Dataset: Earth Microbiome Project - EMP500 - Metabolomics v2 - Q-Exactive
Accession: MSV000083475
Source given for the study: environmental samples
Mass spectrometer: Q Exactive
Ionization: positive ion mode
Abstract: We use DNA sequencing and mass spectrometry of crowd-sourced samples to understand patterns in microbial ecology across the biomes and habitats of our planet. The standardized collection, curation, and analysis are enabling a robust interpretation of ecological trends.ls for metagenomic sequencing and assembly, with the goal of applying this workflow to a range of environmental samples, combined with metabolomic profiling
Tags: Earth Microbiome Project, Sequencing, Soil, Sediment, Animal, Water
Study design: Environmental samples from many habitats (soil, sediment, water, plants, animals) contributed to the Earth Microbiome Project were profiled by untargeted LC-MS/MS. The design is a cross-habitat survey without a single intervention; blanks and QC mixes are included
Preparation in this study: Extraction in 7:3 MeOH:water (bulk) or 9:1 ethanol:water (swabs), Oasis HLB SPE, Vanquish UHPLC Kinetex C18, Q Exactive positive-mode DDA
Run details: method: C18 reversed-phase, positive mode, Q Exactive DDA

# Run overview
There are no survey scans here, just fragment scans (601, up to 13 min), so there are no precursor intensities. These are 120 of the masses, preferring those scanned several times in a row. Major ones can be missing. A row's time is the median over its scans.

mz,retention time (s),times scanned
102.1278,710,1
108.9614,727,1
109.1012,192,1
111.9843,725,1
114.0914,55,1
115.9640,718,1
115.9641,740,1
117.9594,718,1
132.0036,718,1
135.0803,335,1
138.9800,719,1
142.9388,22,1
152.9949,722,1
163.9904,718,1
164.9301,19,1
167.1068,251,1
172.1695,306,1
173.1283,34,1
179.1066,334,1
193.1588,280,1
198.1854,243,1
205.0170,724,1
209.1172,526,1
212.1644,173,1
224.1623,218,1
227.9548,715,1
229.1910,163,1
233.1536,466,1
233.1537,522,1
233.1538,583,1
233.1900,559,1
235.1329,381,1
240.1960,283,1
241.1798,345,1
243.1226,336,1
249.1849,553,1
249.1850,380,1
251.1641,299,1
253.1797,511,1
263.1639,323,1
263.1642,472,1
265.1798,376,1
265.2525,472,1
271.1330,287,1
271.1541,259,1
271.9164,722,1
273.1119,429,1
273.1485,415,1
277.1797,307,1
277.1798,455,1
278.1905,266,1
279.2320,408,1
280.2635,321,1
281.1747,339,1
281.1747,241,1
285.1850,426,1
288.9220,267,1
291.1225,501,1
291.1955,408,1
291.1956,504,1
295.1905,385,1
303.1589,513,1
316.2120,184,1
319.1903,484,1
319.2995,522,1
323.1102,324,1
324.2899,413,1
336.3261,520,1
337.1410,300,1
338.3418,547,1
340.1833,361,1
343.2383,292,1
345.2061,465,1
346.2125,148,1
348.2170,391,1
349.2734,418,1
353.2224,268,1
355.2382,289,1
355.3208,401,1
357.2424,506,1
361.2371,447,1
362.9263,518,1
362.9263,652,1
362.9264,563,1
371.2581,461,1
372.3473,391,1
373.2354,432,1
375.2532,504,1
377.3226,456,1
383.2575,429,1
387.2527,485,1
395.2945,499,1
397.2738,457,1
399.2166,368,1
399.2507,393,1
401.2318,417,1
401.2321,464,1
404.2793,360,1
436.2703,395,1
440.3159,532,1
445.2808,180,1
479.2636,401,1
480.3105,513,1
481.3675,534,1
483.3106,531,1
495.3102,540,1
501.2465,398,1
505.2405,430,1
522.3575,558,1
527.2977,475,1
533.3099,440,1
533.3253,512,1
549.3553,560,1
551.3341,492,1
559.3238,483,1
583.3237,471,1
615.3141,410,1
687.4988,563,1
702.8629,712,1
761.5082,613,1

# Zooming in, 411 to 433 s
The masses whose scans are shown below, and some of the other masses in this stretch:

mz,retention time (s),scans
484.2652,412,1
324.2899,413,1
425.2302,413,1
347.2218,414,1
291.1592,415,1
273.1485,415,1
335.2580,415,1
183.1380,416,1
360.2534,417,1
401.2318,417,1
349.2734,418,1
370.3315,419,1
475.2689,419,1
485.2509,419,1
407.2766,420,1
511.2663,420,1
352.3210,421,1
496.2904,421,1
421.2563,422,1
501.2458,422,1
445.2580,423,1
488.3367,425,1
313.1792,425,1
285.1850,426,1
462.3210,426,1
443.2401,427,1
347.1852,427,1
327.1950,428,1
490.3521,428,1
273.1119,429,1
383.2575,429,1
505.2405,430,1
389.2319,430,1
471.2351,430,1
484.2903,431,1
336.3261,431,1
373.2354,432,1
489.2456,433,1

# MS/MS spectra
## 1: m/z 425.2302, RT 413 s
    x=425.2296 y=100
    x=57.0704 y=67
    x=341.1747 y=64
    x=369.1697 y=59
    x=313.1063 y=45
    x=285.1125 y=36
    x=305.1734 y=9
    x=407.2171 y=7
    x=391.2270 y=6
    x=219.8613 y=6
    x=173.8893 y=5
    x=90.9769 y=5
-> Likely formula C24H34O5 ([M+Na]+, ion C24H34NaO5+). This ion alone may not settle the call. Confidence 0.71.
Annotated peaks: 57.0704 C4H9+ | 285.1125 C17H17O4+ | 305.1734 C16H26NaO4+ (loss of C8H8O) | 341.1747 C21H25O4+ | 425.2296 precursor

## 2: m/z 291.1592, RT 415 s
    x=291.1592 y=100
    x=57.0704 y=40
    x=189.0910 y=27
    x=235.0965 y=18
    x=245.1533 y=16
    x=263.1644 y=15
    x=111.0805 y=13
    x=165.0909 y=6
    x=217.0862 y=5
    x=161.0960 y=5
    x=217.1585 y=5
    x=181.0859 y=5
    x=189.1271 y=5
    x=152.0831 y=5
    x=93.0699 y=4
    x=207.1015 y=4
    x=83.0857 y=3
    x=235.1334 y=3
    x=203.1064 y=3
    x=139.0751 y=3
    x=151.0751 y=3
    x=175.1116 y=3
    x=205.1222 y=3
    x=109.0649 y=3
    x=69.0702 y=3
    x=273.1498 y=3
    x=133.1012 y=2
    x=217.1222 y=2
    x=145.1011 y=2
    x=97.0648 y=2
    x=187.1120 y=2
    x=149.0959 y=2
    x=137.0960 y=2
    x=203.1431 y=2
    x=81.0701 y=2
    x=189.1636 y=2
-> Ion formula C17H23O4+; adduct and structure open. Confidence 1.00.
Annotated peaks: 57.0704 C4H9+ | 69.0702 C5H9+ | 81.0701 C6H9+ | 83.0857 C6H11+ | 93.0699 C7H9+ (loss of C10H14O4) | 97.0648 C6H9O+ (loss of C11H14O3) | 109.0649 C7H9O+ (loss of C10H14O3) | 111.0805 C7H11O+ (loss of C10H12O3) | 133.1012 C10H13+ (loss of C7H10O4) | 137.0960 C9H13O+ (loss of C8H10O3) | 139.0751 C8H11O2+ (loss of C9H12O2) | 145.1011 C11H13+ (loss of C6H10O4) | 149.0959 C10H13O+ (loss of C7H10O3) | 151.0751 C9H11O2+ (loss of C8H12O2) | 152.0831 C9H12O2+• | 161.0960 C11H13O+ (loss of C6H10O3) | 165.0909 C10H13O2+ (loss of C7H10O2) | 175.1116 C12H15O+ (loss of C5H8O3) | 181.0859 C10H13O3+ (loss of C7H10O) | 187.1120 C13H15O+ (loss of C4H8O3) | 189.0910 C12H13O2+ (loss of C5H10O2) | 189.1271 C13H17O+ (loss of C4H6O3) | 189.1636 C14H21+ (loss of C3H2O4) | 203.1064 C13H15O2+ (loss of C4H8O2) | 203.1431 C14H19O+ (loss of C3H4O3) | 205.1222 C13H17O2+ (loss of C4H6O2) | 207.1015 C12H15O3+ (loss of C5H8O) | 217.0862 C13H13O3+ (loss of C4H10O) | 217.1222 C14H17O2+ (loss of C3H6O2) | 217.1585 C15H21O+ (loss of C2H2O3) | 235.0965 C13H15O4+ (loss of C4H8) | 235.1334 C14H19O3+ (loss of C3H4O) | 245.1533 C16H21O2+ (loss of CH2O2) | 263.1644 C16H23O3+ (loss of CO) | 291.1592 precursor

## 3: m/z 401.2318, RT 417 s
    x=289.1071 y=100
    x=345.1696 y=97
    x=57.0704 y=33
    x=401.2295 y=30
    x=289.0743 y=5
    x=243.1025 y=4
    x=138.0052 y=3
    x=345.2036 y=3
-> Best ion formula, uncertain: C24H33O5+. Confidence 0.69.
Annotated peaks: 57.0704 C4H9+ | 243.1025 C15H15O3+ (loss of C9H18O2) | 289.1071 C16H17O5+ (loss of C8H16) | 345.1696 C20H25O5+ (loss of C4H8) | 401.2295 precursor

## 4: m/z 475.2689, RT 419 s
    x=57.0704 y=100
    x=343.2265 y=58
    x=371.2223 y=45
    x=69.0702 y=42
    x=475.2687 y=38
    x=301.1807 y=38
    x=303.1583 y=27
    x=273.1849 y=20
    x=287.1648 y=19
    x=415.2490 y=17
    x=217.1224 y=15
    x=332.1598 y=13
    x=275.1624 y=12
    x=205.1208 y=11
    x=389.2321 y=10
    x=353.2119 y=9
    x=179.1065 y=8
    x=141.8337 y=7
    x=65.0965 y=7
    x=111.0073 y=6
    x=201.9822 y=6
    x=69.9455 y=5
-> Ranked ion formulas (unconfirmed): C27H39O7+ 0.77. Under C27H39O7+: fragments: 415.2490 C25H35O5+, 389.2321 C23H33O5+, 371.2223 C23H31O4+, 353.2119 C23H29O3+, 343.2265 C22H31O3+, 303.1583 C18H23O4+, 301.1807 C19H25O3+, 287.1648 C18H23O3+, 273.1849 C18H25O2+, 217.1224 C14H17O2+, 179.1065 C11H15O2+, 111.0073 C5H3O3+, 69.0702 C5H9+, 57.0704 C4H9+. Mass differences fit C2H4O2 to 415.2490, C5H8O4 to 343.2265.

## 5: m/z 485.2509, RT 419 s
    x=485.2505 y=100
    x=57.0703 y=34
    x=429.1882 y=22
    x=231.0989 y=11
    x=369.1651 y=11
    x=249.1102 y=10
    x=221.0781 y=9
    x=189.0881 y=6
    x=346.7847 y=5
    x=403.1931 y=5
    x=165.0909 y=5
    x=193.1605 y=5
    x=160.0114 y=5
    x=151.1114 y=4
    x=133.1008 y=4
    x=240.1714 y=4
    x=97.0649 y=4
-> Best ion formula, uncertain: C26H38NaO7+. A better scan would help confirm this. Confidence 0.72.
Candidates for C26H38O7 [M+Na]+, with the chance of each: C=CC(=C)CCC1(C)C(C)CCC23C(OC(C)=O)OC(OC(C)=O)C2CC(OC(C)=O)CC13 (0.17) | CC(=O)OC1C=C(C)C2C3CC(C)=CCCC(C)(OC(C)=O)C(O3)C2C1C(C)(C)OC(C)=O (0.03) | something else (0.80)
Annotated peaks: 57.0703 C4H9+ | 97.0649 C6H9O+ | 133.1008 C10H13+ | 151.1114 C10H15O+ | 165.0909 C10H13O2+ | 189.0881 C10H14NaO2+ | 221.0781 C10H14NaO4+ | 231.0989 C12H16NaO3+ | 249.1102 C12H18NaO4+ | 429.1882 C22H30NaO7+ (loss of C4H8) | 485.2505 precursor

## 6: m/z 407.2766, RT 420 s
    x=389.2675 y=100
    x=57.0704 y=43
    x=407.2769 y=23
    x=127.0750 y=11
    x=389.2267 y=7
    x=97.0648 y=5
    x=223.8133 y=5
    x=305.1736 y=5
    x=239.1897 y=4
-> Best ion formula, uncertain: C22H40NaO5+. This ion alone may not settle the call. Confidence 0.55.
Annotated peaks: 57.0704 C4H9+ | 97.0648 C6H9O+ | 127.0750 C7H11O2+ | 305.1736 C16H26NaO4+ (loss of C6H14O) | 389.2675 C22H38NaO4+ (loss of H2O) | 407.2769 precursor

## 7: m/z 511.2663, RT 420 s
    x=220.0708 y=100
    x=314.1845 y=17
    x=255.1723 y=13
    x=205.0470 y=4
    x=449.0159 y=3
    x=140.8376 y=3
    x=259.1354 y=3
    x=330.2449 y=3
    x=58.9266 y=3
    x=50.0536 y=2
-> Best ion formula, uncertain: C28H40NaO7+. Confidence 0.58.
Candidates for C28H40O7 [M+Na]+, with the chance of each: Hydrocortisone buteprate, CCCC(=O)OC1(C(=O)COC(=O)CC)CCC2C3CCC4=CC(=O)CCC4(C)C3C(O)CC21C (0.25) | something else (0.75)
Annotated peaks: 220.0708 C10H13NaO4+• | 255.1723 C16H24NaO+ | 314.1845 C18H27NaO3+•

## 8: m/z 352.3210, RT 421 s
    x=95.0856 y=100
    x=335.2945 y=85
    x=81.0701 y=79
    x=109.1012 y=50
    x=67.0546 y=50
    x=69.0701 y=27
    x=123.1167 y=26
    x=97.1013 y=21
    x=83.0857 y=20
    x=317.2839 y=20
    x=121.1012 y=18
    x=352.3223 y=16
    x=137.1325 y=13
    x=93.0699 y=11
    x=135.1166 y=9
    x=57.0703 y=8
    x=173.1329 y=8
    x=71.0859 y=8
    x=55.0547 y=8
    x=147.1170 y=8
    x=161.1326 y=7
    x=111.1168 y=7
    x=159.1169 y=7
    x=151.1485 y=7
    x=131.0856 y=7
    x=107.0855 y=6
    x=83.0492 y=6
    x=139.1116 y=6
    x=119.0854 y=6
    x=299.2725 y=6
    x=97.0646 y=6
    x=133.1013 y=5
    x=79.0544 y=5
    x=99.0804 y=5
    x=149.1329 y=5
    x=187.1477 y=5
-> Ion formula C22H42NO2+; adduct and structure open. Confidence 1.00.
Annotated peaks: 55.0547 C4H7+ | 57.0703 C4H9+ | 67.0546 C5H7+ | 69.0701 C5H9+ | 71.0859 C5H11+ | 79.0544 C6H7+ | 81.0701 C6H9+ | 83.0492 C5H7O+ | 83.0857 C6H11+ | 93.0699 C7H9+ | 95.0856 C7H11+ | 97.0646 C6H9O+ | 97.1013 C7H13+ | 99.0804 C6H11O+ | 107.0855 C8H11+ | 109.1012 C8H13+ | 111.1168 C8H15+ | 119.0854 C9H11+ | 121.1012 C9H13+ | 123.1167 C9H15+ | 131.0856 C10H11+ | 133.1013 C10H13+ | 135.1166 C10H15+ | 137.1325 C10H17+ | 139.1116 C9H15O+ | 147.1170 C11H15+ | 149.1329 C11H17+ | 151.1485 C11H19+ | 159.1169 C12H15+ | 161.1326 C12H17+ | 173.1329 C13H17+ | 187.1477 C14H19+ | 299.2725 C22H35+ (loss of 2 H2O + NH3) | 317.2839 C22H37O+ (loss of H2O + NH3) | 335.2945 C22H39O2+ (loss of NH3) | 352.3223 precursor

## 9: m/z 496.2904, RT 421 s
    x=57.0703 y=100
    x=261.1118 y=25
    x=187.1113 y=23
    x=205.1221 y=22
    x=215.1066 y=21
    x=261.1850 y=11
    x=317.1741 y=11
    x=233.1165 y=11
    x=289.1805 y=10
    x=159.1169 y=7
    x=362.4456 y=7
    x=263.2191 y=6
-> Likely formula C26H38O8 ([M+NH4]+, ion C26H42NO8+). Confidence 0.74.
Annotated peaks: 57.0703 C4H9+ | 159.1169 C12H15+ | 187.1113 C13H15O+ | 205.1221 C13H17O2+ | 215.1066 C14H15O2+ | 233.1165 C14H17O3+ | 261.1118 C15H17O4+ | 261.1850 C17H25O2+ | 289.1805 C18H25O3+ | 317.1741 C19H25O4+ (loss of C7H17NO4)

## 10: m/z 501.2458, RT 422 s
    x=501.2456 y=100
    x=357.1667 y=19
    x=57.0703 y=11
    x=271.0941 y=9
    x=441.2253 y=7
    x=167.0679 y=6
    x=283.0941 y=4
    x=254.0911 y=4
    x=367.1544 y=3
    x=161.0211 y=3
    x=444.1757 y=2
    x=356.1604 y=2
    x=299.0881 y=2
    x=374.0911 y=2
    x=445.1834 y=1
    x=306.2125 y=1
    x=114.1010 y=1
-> Comes out with scan 9, and together they fit one molecule, C26H38O8, as [M+NH4]+ there and [M+Na]+ here. So this ion is probably C26H38NaO8+.
Annotated peaks: 57.0703 C4H9+ | 161.0211 C7H6NaO3+ | 167.0679 C7H12NaO3+ | 254.0911 C14H15NaO3+• | 271.0941 C14H16NaO4+ | 283.0941 C15H16NaO4+ | 299.0881 C15H16NaO5+ | 357.1667 C19H26NaO5+ (loss of C7H12O3) | 441.2253 C24H34NaO6+ (loss of C2H4O2) | 444.1757 C22H29NaO8+• | 445.1834 C22H30NaO8+ (loss of C4H8) | 501.2456 precursor

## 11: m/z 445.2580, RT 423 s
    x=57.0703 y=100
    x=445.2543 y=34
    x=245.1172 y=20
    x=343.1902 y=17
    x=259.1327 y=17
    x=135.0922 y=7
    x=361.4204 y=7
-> Best ion formula, uncertain: C26H37O6+. Confidence 0.55.
Annotated peaks: 57.0703 C4H9+ | 245.1172 C15H17O3+ | 259.1327 C16H19O3+ (loss of C10H18O3) | 343.1902 C21H27O4+ (loss of C5H10O2) | 445.2543 precursor

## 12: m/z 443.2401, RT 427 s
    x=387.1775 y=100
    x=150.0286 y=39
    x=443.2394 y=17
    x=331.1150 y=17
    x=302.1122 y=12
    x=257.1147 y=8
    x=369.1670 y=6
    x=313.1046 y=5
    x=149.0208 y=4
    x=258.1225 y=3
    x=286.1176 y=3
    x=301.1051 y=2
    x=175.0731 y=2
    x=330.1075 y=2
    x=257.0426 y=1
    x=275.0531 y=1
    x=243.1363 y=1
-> Likely formula C24H36O6 ([M+Na]+, ion C24H36NaO6+). Confidence 0.89.
Annotated peaks: 149.0208 C6H6NaO3+ | 257.1147 C14H18NaO3+ (loss of C10H18O3) | 302.1122 C15H19NaO5+• | 313.1046 C16H18NaO5+ (loss of C8H18O) | 331.1150 C16H20NaO6+ (loss of C8H16) | 369.1670 C20H26NaO5+ (loss of C4H10O) | 387.1775 C20H28NaO6+ (loss of C4H8) | 443.2394 precursor

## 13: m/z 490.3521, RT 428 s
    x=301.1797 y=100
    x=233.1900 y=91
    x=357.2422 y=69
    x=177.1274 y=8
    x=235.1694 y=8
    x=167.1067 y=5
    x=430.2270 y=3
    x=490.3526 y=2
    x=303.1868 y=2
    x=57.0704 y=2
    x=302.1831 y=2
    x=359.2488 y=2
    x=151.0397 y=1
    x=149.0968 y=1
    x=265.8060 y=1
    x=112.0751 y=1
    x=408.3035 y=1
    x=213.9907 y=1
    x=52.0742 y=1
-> Ranked ion formulas (unconfirmed): C29H48NO5+ 0.89. Under C29H48NO5+: fragments: 357.2422 C23H33O3+, 301.1797 C19H25O3+, 235.1694 C15H23O2+, 233.1900 C16H25O+, 177.1274 C12H17O+, 167.1067 C10H15O2+.

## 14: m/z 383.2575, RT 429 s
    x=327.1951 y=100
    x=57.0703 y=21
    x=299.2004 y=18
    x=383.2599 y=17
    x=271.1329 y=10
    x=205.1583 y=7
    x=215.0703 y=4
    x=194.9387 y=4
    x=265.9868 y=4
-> Best ion formula, uncertain: C23H36NaO3+. This ion alone may not settle the call.

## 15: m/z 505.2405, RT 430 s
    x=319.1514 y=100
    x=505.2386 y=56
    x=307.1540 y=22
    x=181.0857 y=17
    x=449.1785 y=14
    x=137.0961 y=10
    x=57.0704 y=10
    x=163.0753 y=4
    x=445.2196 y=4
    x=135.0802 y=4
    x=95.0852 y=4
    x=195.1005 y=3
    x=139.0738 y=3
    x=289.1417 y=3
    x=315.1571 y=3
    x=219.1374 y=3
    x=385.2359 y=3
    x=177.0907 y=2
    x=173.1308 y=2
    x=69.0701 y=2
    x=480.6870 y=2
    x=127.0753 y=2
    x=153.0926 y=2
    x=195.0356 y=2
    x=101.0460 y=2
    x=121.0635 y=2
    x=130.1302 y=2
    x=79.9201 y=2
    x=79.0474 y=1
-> Ranked ion formulas (unconfirmed): C25H38NaO9+ 0.28. Mass differences fit C4H8 to 449.1785. Small ions: 137.0961 C9H13O+, 57.0704 C4H9+.

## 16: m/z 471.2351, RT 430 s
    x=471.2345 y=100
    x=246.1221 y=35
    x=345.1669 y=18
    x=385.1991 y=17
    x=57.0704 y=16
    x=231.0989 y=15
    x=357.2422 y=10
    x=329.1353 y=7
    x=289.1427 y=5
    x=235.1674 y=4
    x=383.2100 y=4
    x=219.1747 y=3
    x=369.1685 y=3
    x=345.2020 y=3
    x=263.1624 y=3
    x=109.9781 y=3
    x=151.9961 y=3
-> Small ions: 57.0704 C4H9+.

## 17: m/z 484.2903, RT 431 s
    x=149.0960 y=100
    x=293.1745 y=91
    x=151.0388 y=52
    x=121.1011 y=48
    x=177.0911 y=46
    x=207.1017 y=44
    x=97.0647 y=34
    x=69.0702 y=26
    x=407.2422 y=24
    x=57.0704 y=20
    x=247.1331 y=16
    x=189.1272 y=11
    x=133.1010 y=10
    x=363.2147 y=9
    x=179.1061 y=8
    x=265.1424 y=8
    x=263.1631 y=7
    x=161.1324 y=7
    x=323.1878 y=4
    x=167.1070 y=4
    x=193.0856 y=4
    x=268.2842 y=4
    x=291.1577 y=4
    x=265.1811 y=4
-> Likely formula C25H38O8 ([M+NH4]+, ion C25H42NO8+). Confidence 0.91.
Annotated peaks: 57.0704 C4H9+ | 69.0702 C5H9+ | 97.0647 C6H9O+ | 121.1011 C9H13+ | 133.1010 C10H13+ | 149.0960 C10H13O+ | 151.0388 C8H7O3+ | 161.1324 C12H17+ | 167.1070 C10H15O2+ | 177.0911 C11H13O2+ | 179.1061 C11H15O2+ | 189.1272 C13H17O+ | 193.0856 C11H13O3+ | 207.1017 C12H15O3+ | 247.1331 C15H19O3+ | 293.1745 C17H25O4+ (loss of C8H17NO4) | 407.2422 C23H35O6+ (loss of C2H7NO2)

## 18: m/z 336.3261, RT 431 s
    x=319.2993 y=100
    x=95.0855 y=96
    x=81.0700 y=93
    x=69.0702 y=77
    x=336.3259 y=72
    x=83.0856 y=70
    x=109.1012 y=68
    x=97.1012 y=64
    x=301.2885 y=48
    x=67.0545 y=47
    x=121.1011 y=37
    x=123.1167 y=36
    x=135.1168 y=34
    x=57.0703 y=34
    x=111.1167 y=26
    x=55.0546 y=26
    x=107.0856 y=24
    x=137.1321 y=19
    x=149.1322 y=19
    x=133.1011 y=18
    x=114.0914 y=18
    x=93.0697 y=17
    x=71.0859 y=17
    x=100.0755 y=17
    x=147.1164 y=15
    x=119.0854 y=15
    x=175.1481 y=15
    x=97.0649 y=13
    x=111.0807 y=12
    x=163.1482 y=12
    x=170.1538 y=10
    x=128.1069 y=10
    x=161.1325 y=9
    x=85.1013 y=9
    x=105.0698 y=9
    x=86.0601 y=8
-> A weak lead: FA 22:2 amide, C22H41NO, [M+H]+. Confidence 0.92.
Annotated peaks: 55.0546 C4H7+ | 57.0703 C4H9+ | 67.0545 C5H7+ | 69.0702 C5H9+ | 71.0859 C5H11+ | 81.0700 C6H9+ | 83.0856 C6H11+ | 85.1013 C6H13+ | 86.0601 C4H8NO+ | 93.0697 C7H9+ | 95.0855 C7H11+ | 97.0649 C6H9O+ | 97.1012 C7H13+ | 100.0755 C5H10NO+ | 105.0698 C8H9+ | 107.0856 C8H11+ | 109.1012 C8H13+ | 111.0807 C7H11O+ | 111.1167 C8H15+ | 114.0914 C6H12NO+ | 119.0854 C9H11+ | 121.1011 C9H13+ | 123.1167 C9H15+ | 128.1069 C7H14NO+ | 133.1011 C10H13+ | 135.1168 C10H15+ | 137.1321 C10H17+ (loss of C12H25NO) | 147.1164 C11H15+ | 149.1322 C11H17+ (loss of C11H25NO) | 161.1325 C12H17+ | 163.1482 C12H19+ (loss of C10H23NO) | 170.1538 C10H20NO+ (loss of C12H22) | 175.1481 C13H19+ | 301.2885 C22H37+ (loss of H2O + NH3) | 319.2993 C22H39O+ (loss of NH3) | 336.3259 precursor

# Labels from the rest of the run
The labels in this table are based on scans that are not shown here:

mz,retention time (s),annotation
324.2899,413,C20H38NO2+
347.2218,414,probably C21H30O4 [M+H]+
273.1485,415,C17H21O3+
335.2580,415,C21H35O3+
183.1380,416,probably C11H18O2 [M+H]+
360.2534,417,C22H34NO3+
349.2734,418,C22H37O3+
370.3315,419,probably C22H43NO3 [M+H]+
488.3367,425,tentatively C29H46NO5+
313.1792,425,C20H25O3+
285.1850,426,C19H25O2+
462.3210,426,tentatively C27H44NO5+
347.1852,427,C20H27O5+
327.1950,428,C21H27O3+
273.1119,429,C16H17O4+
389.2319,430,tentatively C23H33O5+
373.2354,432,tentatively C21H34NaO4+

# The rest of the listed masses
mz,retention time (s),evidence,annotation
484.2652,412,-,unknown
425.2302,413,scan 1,probably C24H34O5 [M+Na]+
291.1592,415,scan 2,C17H23O4+
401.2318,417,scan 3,tentatively C24H33O5+
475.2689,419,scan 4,unknown
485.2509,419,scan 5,tentatively C26H38NaO7+
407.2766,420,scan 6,tentatively C22H40NaO5+
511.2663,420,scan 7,tentatively C28H40NaO7+
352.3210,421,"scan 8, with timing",probably [M+H-H2O]+ of the molecule that gives 370.3315 (C22H43NO3)
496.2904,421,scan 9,probably C26H38O8 [M+NH4]+
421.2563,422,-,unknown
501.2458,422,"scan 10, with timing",probably [M+Na]+ of the molecule that gives 496.2904 (C26H38O8)
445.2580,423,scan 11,tentatively C26H37O6+
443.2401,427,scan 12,probably C24H36O6 [M+Na]+
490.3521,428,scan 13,unknown
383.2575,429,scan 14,tentatively C23H36NaO3+
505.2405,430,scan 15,unknown
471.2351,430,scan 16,unknown
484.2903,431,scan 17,probably C25H38O8 [M+NH4]+
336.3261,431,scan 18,"tentatively FA 22:2 amide, C22H41NO [M+H]+, usually a lab contaminant"
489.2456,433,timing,probably [M+Na]+ of the molecule that gives 484.2903 (C25H38O8)

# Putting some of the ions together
- At 419 s, 2 masses probably come from one molecule, C22H43NO3: 370.3315 [M+H]+ and 352.3210 [M+H-H2O]+.
- At 421 s, 2 masses probably come from one molecule, C26H38O8: 496.2904 [M+NH4]+ and 501.2458 [M+Na]+.
- At 431 s, 2 masses probably come from one molecule, C25H38O8: 484.2903 [M+NH4]+ and 489.2456 [M+Na]+.